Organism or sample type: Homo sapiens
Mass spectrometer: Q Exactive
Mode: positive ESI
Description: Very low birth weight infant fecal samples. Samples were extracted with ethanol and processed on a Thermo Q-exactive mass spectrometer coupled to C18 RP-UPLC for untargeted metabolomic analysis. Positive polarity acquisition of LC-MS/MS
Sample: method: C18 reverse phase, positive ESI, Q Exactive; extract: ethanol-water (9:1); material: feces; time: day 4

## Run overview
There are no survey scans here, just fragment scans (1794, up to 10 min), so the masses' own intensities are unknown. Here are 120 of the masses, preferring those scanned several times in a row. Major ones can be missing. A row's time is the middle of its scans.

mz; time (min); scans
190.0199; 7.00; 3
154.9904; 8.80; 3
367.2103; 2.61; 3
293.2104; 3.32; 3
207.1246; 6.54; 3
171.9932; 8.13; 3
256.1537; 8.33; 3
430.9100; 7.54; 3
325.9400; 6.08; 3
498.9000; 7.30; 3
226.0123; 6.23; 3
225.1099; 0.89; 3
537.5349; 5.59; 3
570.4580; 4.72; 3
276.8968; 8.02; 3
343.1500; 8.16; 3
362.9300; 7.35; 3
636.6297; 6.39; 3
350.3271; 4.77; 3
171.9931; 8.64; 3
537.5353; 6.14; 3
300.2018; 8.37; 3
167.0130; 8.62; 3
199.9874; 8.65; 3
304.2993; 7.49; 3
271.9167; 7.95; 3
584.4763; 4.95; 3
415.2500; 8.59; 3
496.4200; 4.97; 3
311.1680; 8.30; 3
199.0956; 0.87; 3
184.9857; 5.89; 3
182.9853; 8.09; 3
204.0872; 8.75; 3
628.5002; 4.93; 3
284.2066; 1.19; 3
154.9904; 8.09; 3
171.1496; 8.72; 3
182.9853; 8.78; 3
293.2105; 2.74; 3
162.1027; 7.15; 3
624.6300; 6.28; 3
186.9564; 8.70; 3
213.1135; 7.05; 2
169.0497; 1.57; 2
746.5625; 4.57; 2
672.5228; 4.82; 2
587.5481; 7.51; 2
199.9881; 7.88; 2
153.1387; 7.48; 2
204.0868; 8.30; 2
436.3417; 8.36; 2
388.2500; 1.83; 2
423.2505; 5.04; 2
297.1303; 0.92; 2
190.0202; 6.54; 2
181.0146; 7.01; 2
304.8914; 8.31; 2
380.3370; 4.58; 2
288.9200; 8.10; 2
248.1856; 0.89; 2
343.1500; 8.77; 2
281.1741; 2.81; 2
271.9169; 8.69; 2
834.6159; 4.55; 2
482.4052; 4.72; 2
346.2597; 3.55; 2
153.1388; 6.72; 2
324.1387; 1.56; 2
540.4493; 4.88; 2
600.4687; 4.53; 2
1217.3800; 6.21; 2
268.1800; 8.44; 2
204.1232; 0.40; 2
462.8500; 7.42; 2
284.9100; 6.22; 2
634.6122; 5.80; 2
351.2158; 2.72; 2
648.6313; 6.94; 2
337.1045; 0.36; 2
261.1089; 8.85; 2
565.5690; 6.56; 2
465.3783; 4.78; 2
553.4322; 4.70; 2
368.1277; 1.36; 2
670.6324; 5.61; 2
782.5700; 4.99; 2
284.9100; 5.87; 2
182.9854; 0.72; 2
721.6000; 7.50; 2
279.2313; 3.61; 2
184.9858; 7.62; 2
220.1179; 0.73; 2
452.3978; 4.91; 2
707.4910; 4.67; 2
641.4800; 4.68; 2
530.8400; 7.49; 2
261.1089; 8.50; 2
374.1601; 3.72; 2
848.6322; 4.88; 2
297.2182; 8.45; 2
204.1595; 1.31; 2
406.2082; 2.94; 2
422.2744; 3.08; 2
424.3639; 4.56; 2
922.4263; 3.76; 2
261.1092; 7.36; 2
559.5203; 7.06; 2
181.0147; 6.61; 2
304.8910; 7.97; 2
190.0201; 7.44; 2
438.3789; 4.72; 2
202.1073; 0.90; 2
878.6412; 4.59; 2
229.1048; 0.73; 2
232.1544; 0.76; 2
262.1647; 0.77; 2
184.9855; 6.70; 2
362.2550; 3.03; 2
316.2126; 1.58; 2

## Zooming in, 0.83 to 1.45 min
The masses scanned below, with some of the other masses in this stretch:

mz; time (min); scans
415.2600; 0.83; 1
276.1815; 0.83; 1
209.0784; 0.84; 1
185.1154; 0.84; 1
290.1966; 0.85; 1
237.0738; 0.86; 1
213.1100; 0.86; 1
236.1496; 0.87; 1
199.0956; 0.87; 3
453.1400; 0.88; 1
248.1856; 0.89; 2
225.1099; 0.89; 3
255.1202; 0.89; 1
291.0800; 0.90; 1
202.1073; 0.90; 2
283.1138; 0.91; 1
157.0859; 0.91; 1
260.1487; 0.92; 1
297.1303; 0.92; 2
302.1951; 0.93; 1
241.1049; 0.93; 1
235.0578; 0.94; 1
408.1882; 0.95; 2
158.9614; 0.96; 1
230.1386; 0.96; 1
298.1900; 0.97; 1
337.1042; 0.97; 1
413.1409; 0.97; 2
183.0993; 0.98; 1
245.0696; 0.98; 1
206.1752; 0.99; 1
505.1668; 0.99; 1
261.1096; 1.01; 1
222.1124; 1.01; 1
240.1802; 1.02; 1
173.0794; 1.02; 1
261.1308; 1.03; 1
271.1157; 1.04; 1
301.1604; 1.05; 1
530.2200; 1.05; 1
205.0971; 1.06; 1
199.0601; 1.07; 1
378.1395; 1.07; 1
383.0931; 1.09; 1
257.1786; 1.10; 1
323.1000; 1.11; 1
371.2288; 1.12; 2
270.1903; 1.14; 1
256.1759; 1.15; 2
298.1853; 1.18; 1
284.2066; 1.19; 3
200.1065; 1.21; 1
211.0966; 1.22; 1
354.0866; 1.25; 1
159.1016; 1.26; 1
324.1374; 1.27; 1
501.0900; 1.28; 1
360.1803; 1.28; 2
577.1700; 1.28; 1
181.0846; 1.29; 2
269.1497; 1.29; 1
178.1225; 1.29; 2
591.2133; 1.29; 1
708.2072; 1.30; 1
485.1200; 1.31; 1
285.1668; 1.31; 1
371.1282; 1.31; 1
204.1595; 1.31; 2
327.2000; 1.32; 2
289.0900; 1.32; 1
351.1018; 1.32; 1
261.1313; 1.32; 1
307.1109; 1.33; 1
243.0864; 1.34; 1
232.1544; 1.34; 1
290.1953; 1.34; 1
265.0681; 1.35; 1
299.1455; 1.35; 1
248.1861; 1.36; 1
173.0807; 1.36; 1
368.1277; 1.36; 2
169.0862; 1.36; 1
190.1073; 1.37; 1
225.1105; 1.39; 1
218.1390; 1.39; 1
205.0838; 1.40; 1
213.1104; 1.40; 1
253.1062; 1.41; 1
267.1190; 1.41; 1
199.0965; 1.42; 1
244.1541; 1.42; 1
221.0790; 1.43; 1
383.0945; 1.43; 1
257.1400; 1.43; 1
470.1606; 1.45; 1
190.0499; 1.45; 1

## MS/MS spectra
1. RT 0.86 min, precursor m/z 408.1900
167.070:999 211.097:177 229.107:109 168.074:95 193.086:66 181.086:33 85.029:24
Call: Tentatively COc1cc(CC(O)CO)cc(OC)c1OC1OC(CO)C(O)C(O)C1O or a related isomer (C17H26O10, [M+NH4]+).
Assigned peaks: 229.107 C11H17O5+; 211.097 C11H15O4+; 193.086 C11H13O3+; 167.070 C9H11O3+

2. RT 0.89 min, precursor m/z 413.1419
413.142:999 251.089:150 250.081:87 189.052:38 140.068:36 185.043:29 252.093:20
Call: Appears at about the same time as scan 1, and together they fit one molecule, C17H26O10, as [M+NH4]+ there and [M+Na]+ here. The ion is then C17H26NaO10+.
Candidates for C17H26O10 [M+Na]+, with the chance of each: COc1cc(CC(O)CO)cc(OC)c1OC1OC(CO)C(O)C(O)C1O (48%); none of these (52%)
Assigned peaks: 413.142 C17H26NaO10+ (precursor); 251.089 C11H16NaO5+; 250.081 C11H15NaO5+•; 189.052 C9H10NaO3+; 185.043 C6H10NaO5+

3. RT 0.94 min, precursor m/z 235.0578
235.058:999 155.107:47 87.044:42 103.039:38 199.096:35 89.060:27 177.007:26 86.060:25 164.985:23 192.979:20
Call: Ion formula probably C10H12NaO5+. This ion alone may not settle the call.

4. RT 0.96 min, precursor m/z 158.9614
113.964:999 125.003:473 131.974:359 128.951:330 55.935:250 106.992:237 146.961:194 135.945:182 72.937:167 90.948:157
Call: Reads as salt cluster ion.

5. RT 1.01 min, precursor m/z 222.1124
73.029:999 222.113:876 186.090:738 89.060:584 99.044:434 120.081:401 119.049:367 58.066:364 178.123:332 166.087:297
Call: The ion is C12H16NO3+.
Candidates for C12H16NO3 [M]+, with the chance of each: C[N+](C)(C)C(C(=O)O)C(=O)c1ccccc1 (in silico) (11%); none of these (89%)
Assigned peaks: 222.113 C12H16NO3+ (precursor); 178.123 C11H16NO+ loss of CO2; 166.087 C9H12NO2+ loss of C3H4O; 120.081 C8H10N+; 119.049 C8H7O+; 99.044 C5H7O2+; 73.029 C3H5O2+; 58.066 C3H8N+

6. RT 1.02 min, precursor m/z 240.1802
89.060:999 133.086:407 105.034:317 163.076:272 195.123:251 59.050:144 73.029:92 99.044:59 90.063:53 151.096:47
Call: Ion formula probably C10H26NO5+. Class: Organooxygen compounds.
Candidates for C10H22O5 [M+NH4]+, with the chance of each: 3,6,9,12-Tetraoxatetradecan-1-ol, CCOCCOCCOCCOCCO (26%); Tetraglyme, COCCOCCOCCOCCOC (5%); none of these (69%)
Assigned peaks: 195.123 C8H19O5+ loss of C2H7N; 151.096 C6H15O4+ loss of C4H11NO; 99.044 C5H7O2+; 89.060 C4H9O2+; 73.029 C3H5O2+; 59.050 C3H7O+

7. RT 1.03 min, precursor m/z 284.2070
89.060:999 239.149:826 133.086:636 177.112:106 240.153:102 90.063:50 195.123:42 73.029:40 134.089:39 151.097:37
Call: Tentatively 3,6,9,12,15-Pentaoxaheptadecan-1-ol, CCOCCOCCOCCOCCOCCO (C12H26O6, [M+NH4]+). Class: Organooxygen compounds.
Candidates for C12H26O6 [M+NH4]+, with the chance of each: 3,6,9,12,15-Pentaoxaheptadecan-1-ol, CCOCCOCCOCCOCCOCCO (55%); none of these (45%)
Assigned peaks: 239.149 C10H23O6+ loss of C2H7N; 195.123 C8H19O5+ loss of C4H11NO; 133.086 C6H13O3+; 89.060 C4H9O2+; 73.029 C3H5O2+

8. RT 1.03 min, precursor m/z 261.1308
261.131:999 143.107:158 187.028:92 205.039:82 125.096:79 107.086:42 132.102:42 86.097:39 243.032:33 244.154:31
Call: Small ions: 107.086 C8H11+, 86.097 C5H12N+. Possible markers: 86.097 (leucine or isoleucine immonium).

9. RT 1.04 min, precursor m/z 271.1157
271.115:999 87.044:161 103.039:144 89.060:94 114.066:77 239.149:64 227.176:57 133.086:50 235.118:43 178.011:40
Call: Ion formula probably C11H20NaO6+. This ion alone may not settle the call.
Assigned peaks: 271.115 C11H20NaO6+ (precursor); 235.118 C10H19O6+ loss of CHNa; 133.086 C6H13O3+; 103.039 C4H7O3+; 89.060 C4H9O2+; 87.044 C4H7O2+

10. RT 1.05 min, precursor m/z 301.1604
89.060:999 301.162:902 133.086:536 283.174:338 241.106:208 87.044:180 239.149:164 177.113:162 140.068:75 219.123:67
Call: Small ions: 89.060 C4H9O2+, 87.044 C4H7O2+. Possible markers: 89.060 (polyethylene glycol unit).

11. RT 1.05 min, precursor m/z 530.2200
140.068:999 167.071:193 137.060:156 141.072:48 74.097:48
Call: Ion formula probably C24H36NO12+. This ion alone may not settle the call. Some main peaks are unassigned, so the spectrum may be mixed.

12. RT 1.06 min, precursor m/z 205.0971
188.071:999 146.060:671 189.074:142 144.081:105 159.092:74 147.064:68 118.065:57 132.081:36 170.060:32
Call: Tryptophan, C11H12N2O2, [M+H]+, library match (level 2). SMILES NC(Cc1c[nH]c2ccccc12)C(=O)O Ambiguous: O=C(O)CNCc1c[nH]c2ccccc12 fits too. (Indoles and derivatives).
Assigned peaks: 188.071 C11H10NO2+ loss of NH3; 170.060 C11H8NO+ loss of H2O + NH3; 159.092 C10H11N2+ loss of CH2O2; 146.060 C9H8NO+ loss of C2H5NO; 144.081 C10H10N+ loss of CH3NO2; 132.081 C9H10N+ loss of C2H3NO2; 118.065 C8H8N+ loss of C3H5NO2

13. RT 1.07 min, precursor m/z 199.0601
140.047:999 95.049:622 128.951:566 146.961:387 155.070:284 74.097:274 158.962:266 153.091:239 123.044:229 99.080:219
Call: Tentatively Syringic acid, COc1cc(C(=O)O)cc(OC)c1O or a related isomer (C9H10O5, [M+H]+).
Candidates for C9H10O5 [M+H]+, with the chance of each: Syringic acid, COc1cc(C(=O)O)cc(OC)c1O (27%); 3-Hydroxy-4,5-dimethoxybenzoic acid, COc1cc(C(=O)O)cc(O)c1OC (12%); none of these (61%)
Assigned peaks: 155.070 C8H11O3+ loss of CO2; 140.047 C7H8O3+•; 123.044 C7H7O2+ loss of C2H4O3; 99.080 C6H11O+ loss of C3O4; 95.049 C6H7O+

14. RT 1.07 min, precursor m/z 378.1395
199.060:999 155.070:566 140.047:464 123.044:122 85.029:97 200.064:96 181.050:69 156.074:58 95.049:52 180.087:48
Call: Glucosyringic acid, COc1cc(C(=O)O)cc(OC)c1OC1OC(CO)C(O)C(O)C1O or a close isomer (C15H20O10, [M+NH4]+). Class: Tannins.
Candidates for C15H20O10 [M+NH4]+, with the chance of each: Glucosyringic acid, COc1cc(C(=O)O)cc(OC)c1OC1OC(CO)C(O)C(O)C1O (40%); Benzoic acid + 1O, 2MeO, O-Hex, COc1cc(C(=O)OC2OC(CO)C(O)C(O)C2O)cc(OC)c1O (12%); none of these (48%)
Assigned peaks: 199.060 C9H11O5+; 181.050 C9H9O4+; 180.087 C6H14NO5+; 155.070 C8H11O3+; 140.047 C7H8O3+•; 123.044 C7H7O2+; 95.049 C6H7O+; 85.029 C4H5O2+

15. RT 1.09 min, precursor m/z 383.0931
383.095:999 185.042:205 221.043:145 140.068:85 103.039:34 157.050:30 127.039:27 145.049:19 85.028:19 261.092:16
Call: Appears at about the same time as scan 14, and together they fit one molecule, C15H20O10, as [M+NH4]+ there and [M+Na]+ here. So this ion is probably C15H20NaO10+.
Candidates for C15H20O10 [M+Na]+, with the chance of each: Benzoic acid + 1O, 2MeO, O-Hex, COc1cc(C(=O)OC2OC(CO)C(O)C(O)C2O)cc(OC)c1O (11%); Glucosyringic acid, COc1cc(C(=O)O)cc(OC)c1OC1OC(CO)C(O)C(O)C1O (10%); COc1cc(C(=O)OC2OC(CO)C(O)C(O)C2O)cc(O)c1OC (6%); none of these (73%)
Assigned peaks: 383.095 C15H20NaO10+ (precursor); 221.043 C9H10NaO5+; 185.042 C6H10NaO5+; 157.050 C7H9O4+; 145.049 C6H9O4+; 127.039 C6H7O3+; 103.039 C4H7O3+; 85.028 C4H5O2+

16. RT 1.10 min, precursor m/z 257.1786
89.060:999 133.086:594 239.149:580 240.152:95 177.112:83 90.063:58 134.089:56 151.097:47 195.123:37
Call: Ion formula probably C10H26NO6+. The selected precursor is its M+1 isotope peak.

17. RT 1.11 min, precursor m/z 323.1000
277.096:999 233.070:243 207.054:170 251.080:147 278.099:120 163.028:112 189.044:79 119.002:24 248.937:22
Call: Reads as metal adduct ion.

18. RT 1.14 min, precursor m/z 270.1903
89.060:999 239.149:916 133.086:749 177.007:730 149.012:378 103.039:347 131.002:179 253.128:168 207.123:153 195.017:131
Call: Likely formula C11H24O6 ([M+NH4]+, ion C11H28NO6+). Class: Organooxygen compounds.
Candidates for C11H24O6 [M+NH4]+, with the chance of each: 2-[2-[2-[2-(ethoxymethoxy)ethoxy]ethoxy]ethoxy]ethanol, CCOCOCCOCCOCCOCCO (32%); 2,5,8,11,14-Pentaoxahexadecan-16-ol, COCCOCCOCCOCCOCCO (11%); none of these (57%)
Assigned peaks: 239.149 C10H23O6+ loss of CH5N; 207.123 C9H19O5+; 133.086 C6H13O3+; 103.039 C4H7O3+; 89.060 C4H9O2+

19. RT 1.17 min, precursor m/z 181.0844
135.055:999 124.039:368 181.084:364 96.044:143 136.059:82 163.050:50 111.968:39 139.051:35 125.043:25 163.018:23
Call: Ion formula probably C8H14NaO3+. This scan alone may not settle the call. Some main peaks are unassigned, so the spectrum may be mixed.

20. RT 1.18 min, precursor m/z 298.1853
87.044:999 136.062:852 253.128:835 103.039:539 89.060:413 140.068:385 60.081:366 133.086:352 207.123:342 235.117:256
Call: The ion is C12H28NO7+. This scan alone may not settle the call.
Assigned peaks: 253.128 C10H21O7+ loss of C2H7N; 235.117 C10H19O6+; 207.123 C9H19O5+ loss of C3H9NO2; 133.086 C6H13O3+; 103.039 C4H7O3+; 89.060 C4H9O2+; 87.044 C4H7O2+

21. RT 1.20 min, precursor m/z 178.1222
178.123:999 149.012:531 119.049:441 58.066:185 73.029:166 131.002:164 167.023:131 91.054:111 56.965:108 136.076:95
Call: The ion is C11H16NO+. This scan alone may not settle the call.

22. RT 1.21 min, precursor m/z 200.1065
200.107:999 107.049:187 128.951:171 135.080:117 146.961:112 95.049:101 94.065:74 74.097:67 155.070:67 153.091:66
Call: Likely formula C13H13NO ([M+H]+, ion C13H14NO+).

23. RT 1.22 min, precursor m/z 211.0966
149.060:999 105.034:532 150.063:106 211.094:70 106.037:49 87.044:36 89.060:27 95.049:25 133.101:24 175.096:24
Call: Tentatively 2-(2-Hydroxyethoxy)ethyl benzoate, O=C(OCCOCCO)c1ccccc1 or a related isomer (C11H14O4, [M+H]+). Class: Benzene and substituted derivatives.
Candidates for C11H14O4 [M+H]+, with the chance of each: 2-(2-Hydroxyethoxy)ethyl benzoate, O=C(OCCOCCO)c1ccccc1 (44%); none of these (56%)
Assigned peaks: 149.060 C9H9O2+ loss of C2H6O2; 105.034 C7H5O+

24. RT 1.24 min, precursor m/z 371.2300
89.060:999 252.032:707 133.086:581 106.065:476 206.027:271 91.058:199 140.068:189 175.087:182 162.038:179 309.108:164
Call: Ion formula probably C16H35O9+. This scan alone may not settle the call. Some main peaks are unassigned, so the spectrum may be mixed.

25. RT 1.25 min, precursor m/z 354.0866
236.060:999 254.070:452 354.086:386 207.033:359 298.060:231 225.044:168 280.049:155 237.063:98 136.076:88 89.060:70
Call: Losses from the precursor: C5H7NO3 to 225.044. Small ions: 89.060 C4H9O2+.

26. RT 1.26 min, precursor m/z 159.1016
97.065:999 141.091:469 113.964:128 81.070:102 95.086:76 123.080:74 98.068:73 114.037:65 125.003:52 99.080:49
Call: Likely formula C8H14O3 ([M+H]+, ion C8H15O3+).
Assigned peaks: 141.091 C8H13O2+ loss of H2O; 123.080 C8H11O+ loss of 2 H2O; 99.080 C6H11O+ loss of C2H4O2; 97.065 C6H9O+ loss of C2H6O2; 95.086 C7H11+ loss of CH2O2 + H2O; 81.070 C6H9+ loss of C2H6O3

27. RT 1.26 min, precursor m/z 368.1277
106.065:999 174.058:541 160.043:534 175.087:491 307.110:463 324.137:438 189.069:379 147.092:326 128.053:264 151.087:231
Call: Tentatively CC1(C)SC(C(NC(=O)C(N)c2ccccc2)C(=O)O)NC1C(=O)O or a related isomer (C16H21N3O5S, [M+H]+). Class: Carboxylic acids and derivatives.
Assigned peaks: 324.137 C15H22N3O3S+ loss of CO2; 307.110 C15H19N2O3S+ loss of CH3NO2; 175.087 C10H11N2O+; 174.058 C7H12NO2S+; 160.043 C6H10NO2S+; 151.087 C8H11N2O+; 147.092 C9H11N2+; 128.053 C6H10NS+; 106.065 C7H8N+

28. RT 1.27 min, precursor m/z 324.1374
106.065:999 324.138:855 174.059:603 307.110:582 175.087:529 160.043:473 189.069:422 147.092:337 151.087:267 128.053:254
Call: Likely CC1(C)SC(CNC(=O)C(N)c2ccccc2)NC1C(=O)O (C15H21N3O3S, [M+H]+). Class: Carboxylic acids and derivatives.
Candidates for C15H21N3O3S [M+H]+, with the chance of each: CC1(C)SC(CNC(=O)C(N)c2ccccc2)NC1C(=O)O (71%); none of these (29%)
Assigned peaks: 324.138 C15H22N3O3S+ (precursor); 307.110 C15H19N2O3S+ loss of NH3; 189.069 C7H13N2O2S+ (piece *NCC1NC(C(=O)O)C(C)(C)S1); 175.087 C10H11N2O+; 174.059 C7H12NO2S+ (piece *CC1NC(C(=O)O)C(C)(C)S1); 160.043 C6H10NO2S+ (piece *C1NC(C(=O)O)C(C)(C)S1); 151.087 C8H11N2O+ (piece *NC(=O)C(N)c1ccccc1); 147.092 C9H11N2+; 128.053 C6H10NS+; 106.065 C7H8N+ (piece *C(N)c1ccccc1)

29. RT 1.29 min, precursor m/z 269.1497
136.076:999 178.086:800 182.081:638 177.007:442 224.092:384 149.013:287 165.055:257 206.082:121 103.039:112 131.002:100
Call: Tentatively Tyr-C4:0, CCCC(=O)NC(Cc1ccc(O)cc1)C(=O)O (C13H17NO4, [M+NH4]+). Class: Carboxylic acids and derivatives. This scan alone may not settle the call.
Candidates for C13H17NO4 [M+NH4]+, with the chance of each: Tyr-C4:0, CCCC(=O)NC(Cc1ccc(O)cc1)C(=O)O (61%); CCOC(=O)C(Cc1ccc(O)cc1)NC(C)=O (8%); none of these (31%)
Assigned peaks: 224.092 C11H14NO4+ loss of C2H7N; 206.082 C11H12NO3+; 182.081 C9H12NO3+ loss of C4H9NO; 178.086 C10H12NO2+ loss of C3H9NO2; 165.055 C9H9O3+; 136.076 C8H10NO+; 103.039 C4H7O3+

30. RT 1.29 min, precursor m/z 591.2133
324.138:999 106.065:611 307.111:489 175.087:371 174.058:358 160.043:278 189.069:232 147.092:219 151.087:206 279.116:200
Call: Small ions: 147.092 C9H11N2+, 106.065 C7H8N+.

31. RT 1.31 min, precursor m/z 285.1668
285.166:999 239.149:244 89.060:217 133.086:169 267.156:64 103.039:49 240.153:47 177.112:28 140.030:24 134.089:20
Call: Losses from the precursor: H2O to 267.156. Small ions: 103.039 C4H7O3+, 89.060 C4H9O2+. Possible markers: 89.060 (polyethylene glycol unit).

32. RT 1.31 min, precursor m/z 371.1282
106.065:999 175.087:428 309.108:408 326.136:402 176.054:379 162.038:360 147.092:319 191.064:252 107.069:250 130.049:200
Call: Losses from the precursor: C6H12O6 to 191.064. Small ions: 147.092 C9H11N2+, 106.065 C7H8N+.

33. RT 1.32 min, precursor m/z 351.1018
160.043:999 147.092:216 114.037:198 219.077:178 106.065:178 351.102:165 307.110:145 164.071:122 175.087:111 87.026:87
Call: Likely formula C16H18N2O5S ([M+H]+, ion C16H19N2O5S+).
Candidates for C16H18N2O5S [M+H]+, with the chance of each: CC1(C)SC2C(NC(=O)C(O)c3ccccc3)C(=O)N2C1C(=O)O (10%); none of these (90%)
Assigned peaks: 351.102 C16H19N2O5S+ (precursor); 307.110 C15H19N2O3S+ loss of CO2; 219.077 C11H11N2O3+; 175.087 C10H11N2O+; 164.071 C9H10NO2+; 160.043 C6H10NO2S+; 147.092 C9H11N2+; 114.037 C5H8NS+; 106.065 C7H8N+; 87.026 C4H7S+

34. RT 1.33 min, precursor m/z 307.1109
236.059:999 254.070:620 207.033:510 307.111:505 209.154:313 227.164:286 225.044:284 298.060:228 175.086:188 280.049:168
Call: Comes out with scan 28, and the two masses fit one molecule, C15H21N3O3S, as [M+H]+ there and [M+H-NH3]+ here. The ion is then C15H19N2O3S+.

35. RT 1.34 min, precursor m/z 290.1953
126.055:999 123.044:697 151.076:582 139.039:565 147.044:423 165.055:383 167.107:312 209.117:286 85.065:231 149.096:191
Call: Ion formula probably C14H28NO5+. This scan alone may not settle the call.
Assigned peaks: 209.117 C12H17O3+; 151.076 C9H11O2+; 149.096 C10H13O+; 147.044 C9H7O2+; 139.039 C7H7O3+; 126.055 C6H8NO2+; 123.044 C7H7O2+; 85.065 C5H9O+

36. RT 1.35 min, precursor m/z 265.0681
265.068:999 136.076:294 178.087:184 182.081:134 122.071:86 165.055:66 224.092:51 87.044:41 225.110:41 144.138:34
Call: Ion formula probably C11H14NaO6+. This scan alone may not settle the call.

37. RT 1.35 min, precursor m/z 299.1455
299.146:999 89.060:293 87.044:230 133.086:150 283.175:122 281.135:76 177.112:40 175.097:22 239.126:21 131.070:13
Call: Likely formula C13H24O6 ([M+Na]+, ion C13H24NaO6+). This scan alone may not settle the call.
Assigned peaks: 299.146 C13H24NaO6+ (precursor); 281.135 C13H22NaO5+ loss of H2O; 239.126 C11H20NaO4+ loss of C2H4O2; 177.112 C8H17O4+; 175.097 C8H15O4+; 133.086 C6H13O3+; 131.070 C6H11O3+; 89.060 C4H9O2+; 87.044 C4H7O2+

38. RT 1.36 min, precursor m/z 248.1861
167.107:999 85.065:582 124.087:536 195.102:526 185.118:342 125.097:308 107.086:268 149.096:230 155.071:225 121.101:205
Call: Likely formula C12H22O4 ([M+NH4]+, ion C12H26NO4+).
Assigned peaks: 185.118 C10H17O3+; 167.107 C10H15O2+; 149.096 C10H13O+; 125.097 C8H13O+; 121.101 C9H13+; 107.086 C8H11+; 85.065 C5H9O+

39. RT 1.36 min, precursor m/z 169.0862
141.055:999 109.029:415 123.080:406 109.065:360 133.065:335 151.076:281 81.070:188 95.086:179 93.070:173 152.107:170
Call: The ion is C9H13O3+.
Assigned peaks: 151.076 C9H11O2+ loss of H2O; 141.055 C7H9O3+ loss of C2H4; 133.065 C9H9O+ loss of 2 H2O; 123.080 C8H11O+ loss of CH2O2; 109.065 C7H9O+ loss of C2H4O2; 109.029 C6H5O2+ loss of C3H8O; 95.086 C7H11+ loss of C2H2O3; 93.070 C7H9+ loss of C2H4O3; 81.070 C6H9+ loss of C3H4O3

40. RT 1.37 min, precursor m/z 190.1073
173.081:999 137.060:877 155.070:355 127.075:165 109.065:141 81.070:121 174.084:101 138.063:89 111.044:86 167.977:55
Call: The ion is C8H16NO4+.
Assigned peaks: 173.081 C8H13O4+ loss of NH3; 155.070 C8H11O3+ loss of H2O + NH3; 137.060 C8H9O2+ loss of 2 H2O + NH3; 127.075 C7H11O2+ loss of CH5NO2; 111.044 C6H7O2+; 109.065 C7H9O+; 81.070 C6H9+

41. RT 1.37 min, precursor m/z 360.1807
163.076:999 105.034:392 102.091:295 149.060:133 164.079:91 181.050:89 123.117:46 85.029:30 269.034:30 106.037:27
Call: The ion is C20H26NO5+. Class: Benzene and substituted derivatives.
Assigned peaks: 181.050 C9H9O4+; 163.076 C10H11O2+; 149.060 C9H9O2+; 123.117 C9H15+; 105.034 C7H5O+

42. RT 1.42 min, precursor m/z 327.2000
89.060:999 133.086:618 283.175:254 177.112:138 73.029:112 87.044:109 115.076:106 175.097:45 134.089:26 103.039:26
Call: The ion is C14H31O8+. Class: Organooxygen compounds.
Assigned peaks: 283.175 C12H27O7+ loss of C2H4O; 177.112 C8H17O4+; 175.097 C8H15O4+; 133.086 C6H13O3+; 115.076 C6H11O2+; 89.060 C4H9O2+; 87.044 C4H7O2+; 73.029 C3H5O2+

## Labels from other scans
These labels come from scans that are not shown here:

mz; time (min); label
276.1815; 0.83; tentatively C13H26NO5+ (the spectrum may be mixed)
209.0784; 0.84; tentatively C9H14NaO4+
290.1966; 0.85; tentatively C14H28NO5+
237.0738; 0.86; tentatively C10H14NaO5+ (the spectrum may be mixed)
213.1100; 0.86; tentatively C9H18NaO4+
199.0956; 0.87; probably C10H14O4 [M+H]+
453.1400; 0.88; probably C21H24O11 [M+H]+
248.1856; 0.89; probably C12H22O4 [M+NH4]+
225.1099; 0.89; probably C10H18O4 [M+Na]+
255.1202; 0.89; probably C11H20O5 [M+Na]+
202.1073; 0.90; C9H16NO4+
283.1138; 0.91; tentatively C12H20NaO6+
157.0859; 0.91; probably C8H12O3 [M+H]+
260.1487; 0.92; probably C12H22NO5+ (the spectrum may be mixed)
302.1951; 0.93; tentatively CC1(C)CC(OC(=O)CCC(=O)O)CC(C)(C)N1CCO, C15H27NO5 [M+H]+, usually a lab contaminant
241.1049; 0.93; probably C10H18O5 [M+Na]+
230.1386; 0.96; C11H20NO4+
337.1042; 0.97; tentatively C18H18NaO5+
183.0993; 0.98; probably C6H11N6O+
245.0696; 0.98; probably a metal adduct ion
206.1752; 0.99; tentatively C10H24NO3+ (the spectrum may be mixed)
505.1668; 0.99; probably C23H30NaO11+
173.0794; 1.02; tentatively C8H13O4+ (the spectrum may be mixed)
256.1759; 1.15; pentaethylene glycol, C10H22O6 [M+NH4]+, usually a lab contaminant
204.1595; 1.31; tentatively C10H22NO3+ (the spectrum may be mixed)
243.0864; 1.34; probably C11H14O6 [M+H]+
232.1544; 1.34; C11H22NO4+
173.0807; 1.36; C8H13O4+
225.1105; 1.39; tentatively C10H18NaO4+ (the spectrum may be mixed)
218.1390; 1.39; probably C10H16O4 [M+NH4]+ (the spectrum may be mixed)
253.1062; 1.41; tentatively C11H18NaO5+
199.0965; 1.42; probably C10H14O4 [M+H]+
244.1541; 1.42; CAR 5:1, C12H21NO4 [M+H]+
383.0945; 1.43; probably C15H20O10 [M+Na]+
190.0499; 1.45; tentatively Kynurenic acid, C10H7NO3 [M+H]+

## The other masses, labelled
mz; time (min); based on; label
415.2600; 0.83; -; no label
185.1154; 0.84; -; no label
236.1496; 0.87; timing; probably [M+NH4]+ of the molecule that gives 241.1049 (C10H18O5)
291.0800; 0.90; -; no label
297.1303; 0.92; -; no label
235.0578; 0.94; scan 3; tentatively C10H12NaO5+
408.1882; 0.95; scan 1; tentatively COc1cc(CC(O)CO)cc(OC)c1OC1OC(CO)C(O)C(O)C1O or an isomer, C17H26O10 [M+NH4]+
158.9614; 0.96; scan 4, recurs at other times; probably a salt cluster ion (perhaps background, or a peak's tail)
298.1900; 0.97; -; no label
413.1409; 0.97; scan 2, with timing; probably [M+Na]+ of the molecule that gives 408.1882 (tentatively COc1cc(CC(O)CO)cc(OC)c1OC1OC(CO)C(O)C(O)C1O or an isomer)
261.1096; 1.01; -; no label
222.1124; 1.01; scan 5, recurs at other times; C12H16NO3+ (perhaps background, or a peak's tail)
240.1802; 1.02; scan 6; tentatively C10H26NO5+
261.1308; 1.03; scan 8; no label
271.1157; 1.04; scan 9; tentatively C11H20NaO6+
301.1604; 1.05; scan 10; no label
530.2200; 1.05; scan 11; tentatively C24H36NO12+ (the spectrum may be mixed)
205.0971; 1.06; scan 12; putatively Tryptophan or an isomer, C11H12N2O2 [M+H]+
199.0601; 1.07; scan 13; tentatively Syringic acid or an isomer, C9H10O5 [M+H]+
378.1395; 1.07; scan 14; Glucosyringic acid or an isomer, C15H20O10 [M+NH4]+
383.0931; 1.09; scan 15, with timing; probably [M+Na]+ of the molecule that gives 378.1395 (Glucosyringic acid or an isomer)
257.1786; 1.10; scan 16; perhaps an isotope peak of C10H26NO6+
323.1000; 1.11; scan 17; probably a metal adduct ion
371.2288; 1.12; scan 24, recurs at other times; tentatively C16H35O9+ (the spectrum may be mixed) (perhaps background, or a peak's tail)
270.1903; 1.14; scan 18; probably C11H24O6 [M+NH4]+
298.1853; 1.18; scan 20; probably C12H28NO7+
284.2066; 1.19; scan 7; tentatively 3,6,9,12,15-Pentaoxaheptadecan-1-ol, C12H26O6 [M+NH4]+, usually a lab contaminant
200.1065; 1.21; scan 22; probably C13H13NO [M+H]+
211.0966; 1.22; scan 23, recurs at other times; tentatively 2-(2-Hydroxyethoxy)ethyl benzoate or an isomer, C11H14O4 [M+H]+, usually a lab contaminant (perhaps background, or a peak's tail)
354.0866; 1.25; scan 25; no label
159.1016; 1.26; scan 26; probably C8H14O3 [M+H]+
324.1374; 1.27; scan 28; likely CC1(C)SC(CNC(=O)C(N)c2ccccc2)NC1C(=O)O, C15H21N3O3S [M+H]+
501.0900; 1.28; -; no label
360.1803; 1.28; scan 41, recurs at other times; C20H26NO5+ (perhaps background, or a peak's tail)
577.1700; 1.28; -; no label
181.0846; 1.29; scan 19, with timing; probably [M+Na]+ of the molecule that gives 159.1016 (C8H14O3)
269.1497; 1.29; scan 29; tentatively Tyr-C4:0, C13H17NO4 [M+NH4]+
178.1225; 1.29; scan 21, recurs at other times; probably C11H16NO+ (perhaps background, or a peak's tail)
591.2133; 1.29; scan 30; no label
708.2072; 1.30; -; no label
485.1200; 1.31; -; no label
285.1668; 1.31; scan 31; no label
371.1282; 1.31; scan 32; no label
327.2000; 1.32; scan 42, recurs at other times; C14H31O8+ (perhaps background, or a peak's tail)
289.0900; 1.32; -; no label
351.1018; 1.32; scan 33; probably C16H18N2O5S [M+H]+
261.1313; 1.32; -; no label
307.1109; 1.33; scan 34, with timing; probably [M+H-NH3]+ of the molecule that gives 324.1374 (likely CC1(C)SC(CNC(=O)C(N)c2ccccc2)NC1C(=O)O)
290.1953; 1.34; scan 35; tentatively C14H28NO5+
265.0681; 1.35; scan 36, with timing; probably [M+Na]+ of the molecule that gives 243.0864 (C11H14O6)
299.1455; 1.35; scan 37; probably C13H24O6 [M+Na]+
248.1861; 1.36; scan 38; probably C12H22O4 [M+NH4]+
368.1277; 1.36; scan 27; tentatively CC1(C)SC(C(NC(=O)C(N)c2ccccc2)C(=O)O)NC1C(=O)O or an isomer, C16H21N3O5S [M+H]+
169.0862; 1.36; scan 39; C9H13O3+
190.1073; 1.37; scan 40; C8H16NO4+
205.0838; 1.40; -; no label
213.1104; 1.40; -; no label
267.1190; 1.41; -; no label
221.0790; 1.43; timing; probably [M+Na]+ of the molecule that gives 199.0965 (C10H14O4)
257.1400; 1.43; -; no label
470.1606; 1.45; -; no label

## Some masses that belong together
- At 0.93 min, 2 masses probably come from one molecule, C10H18O5: 241.1049 [M+Na]+ and 236.1496 [M+NH4]+.
- At 0.95 min, 2 masses probably come from one molecule, tentatively COc1cc(CC(O)CO)cc(OC)c1OC1OC(CO)C(O)C(O)C1O or an isomer (C17H26O10): 408.1882 [M+NH4]+ and 413.1409 [M+Na]+.
- At 1.07 min, 2 masses probably come from one molecule, Glucosyringic acid or an isomer (C15H20O10): 378.1395 [M+NH4]+ and 383.0931 [M+Na]+.
- At 1.26 min, 2 masses probably come from one molecule, C8H14O3: 159.1016 [M+H]+ and 181.0846 [M+Na]+.
- At 1.27 min, 2 masses probably come from one molecule, likely CC1(C)SC(CNC(=O)C(N)c2ccccc2)NC1C(=O)O (C15H21N3O3S): 324.1374 [M+H]+ and 307.1109 [M+H-NH3]+.
- At 1.34 min, 2 masses probably come from one molecule, C11H14O6: 243.0864 [M+H]+ and 265.0681 [M+Na]+.
- At 1.42 min, 2 masses probably come from one molecule, C10H14O4: 199.0965 [M+H]+ and 221.0790 [M+Na]+.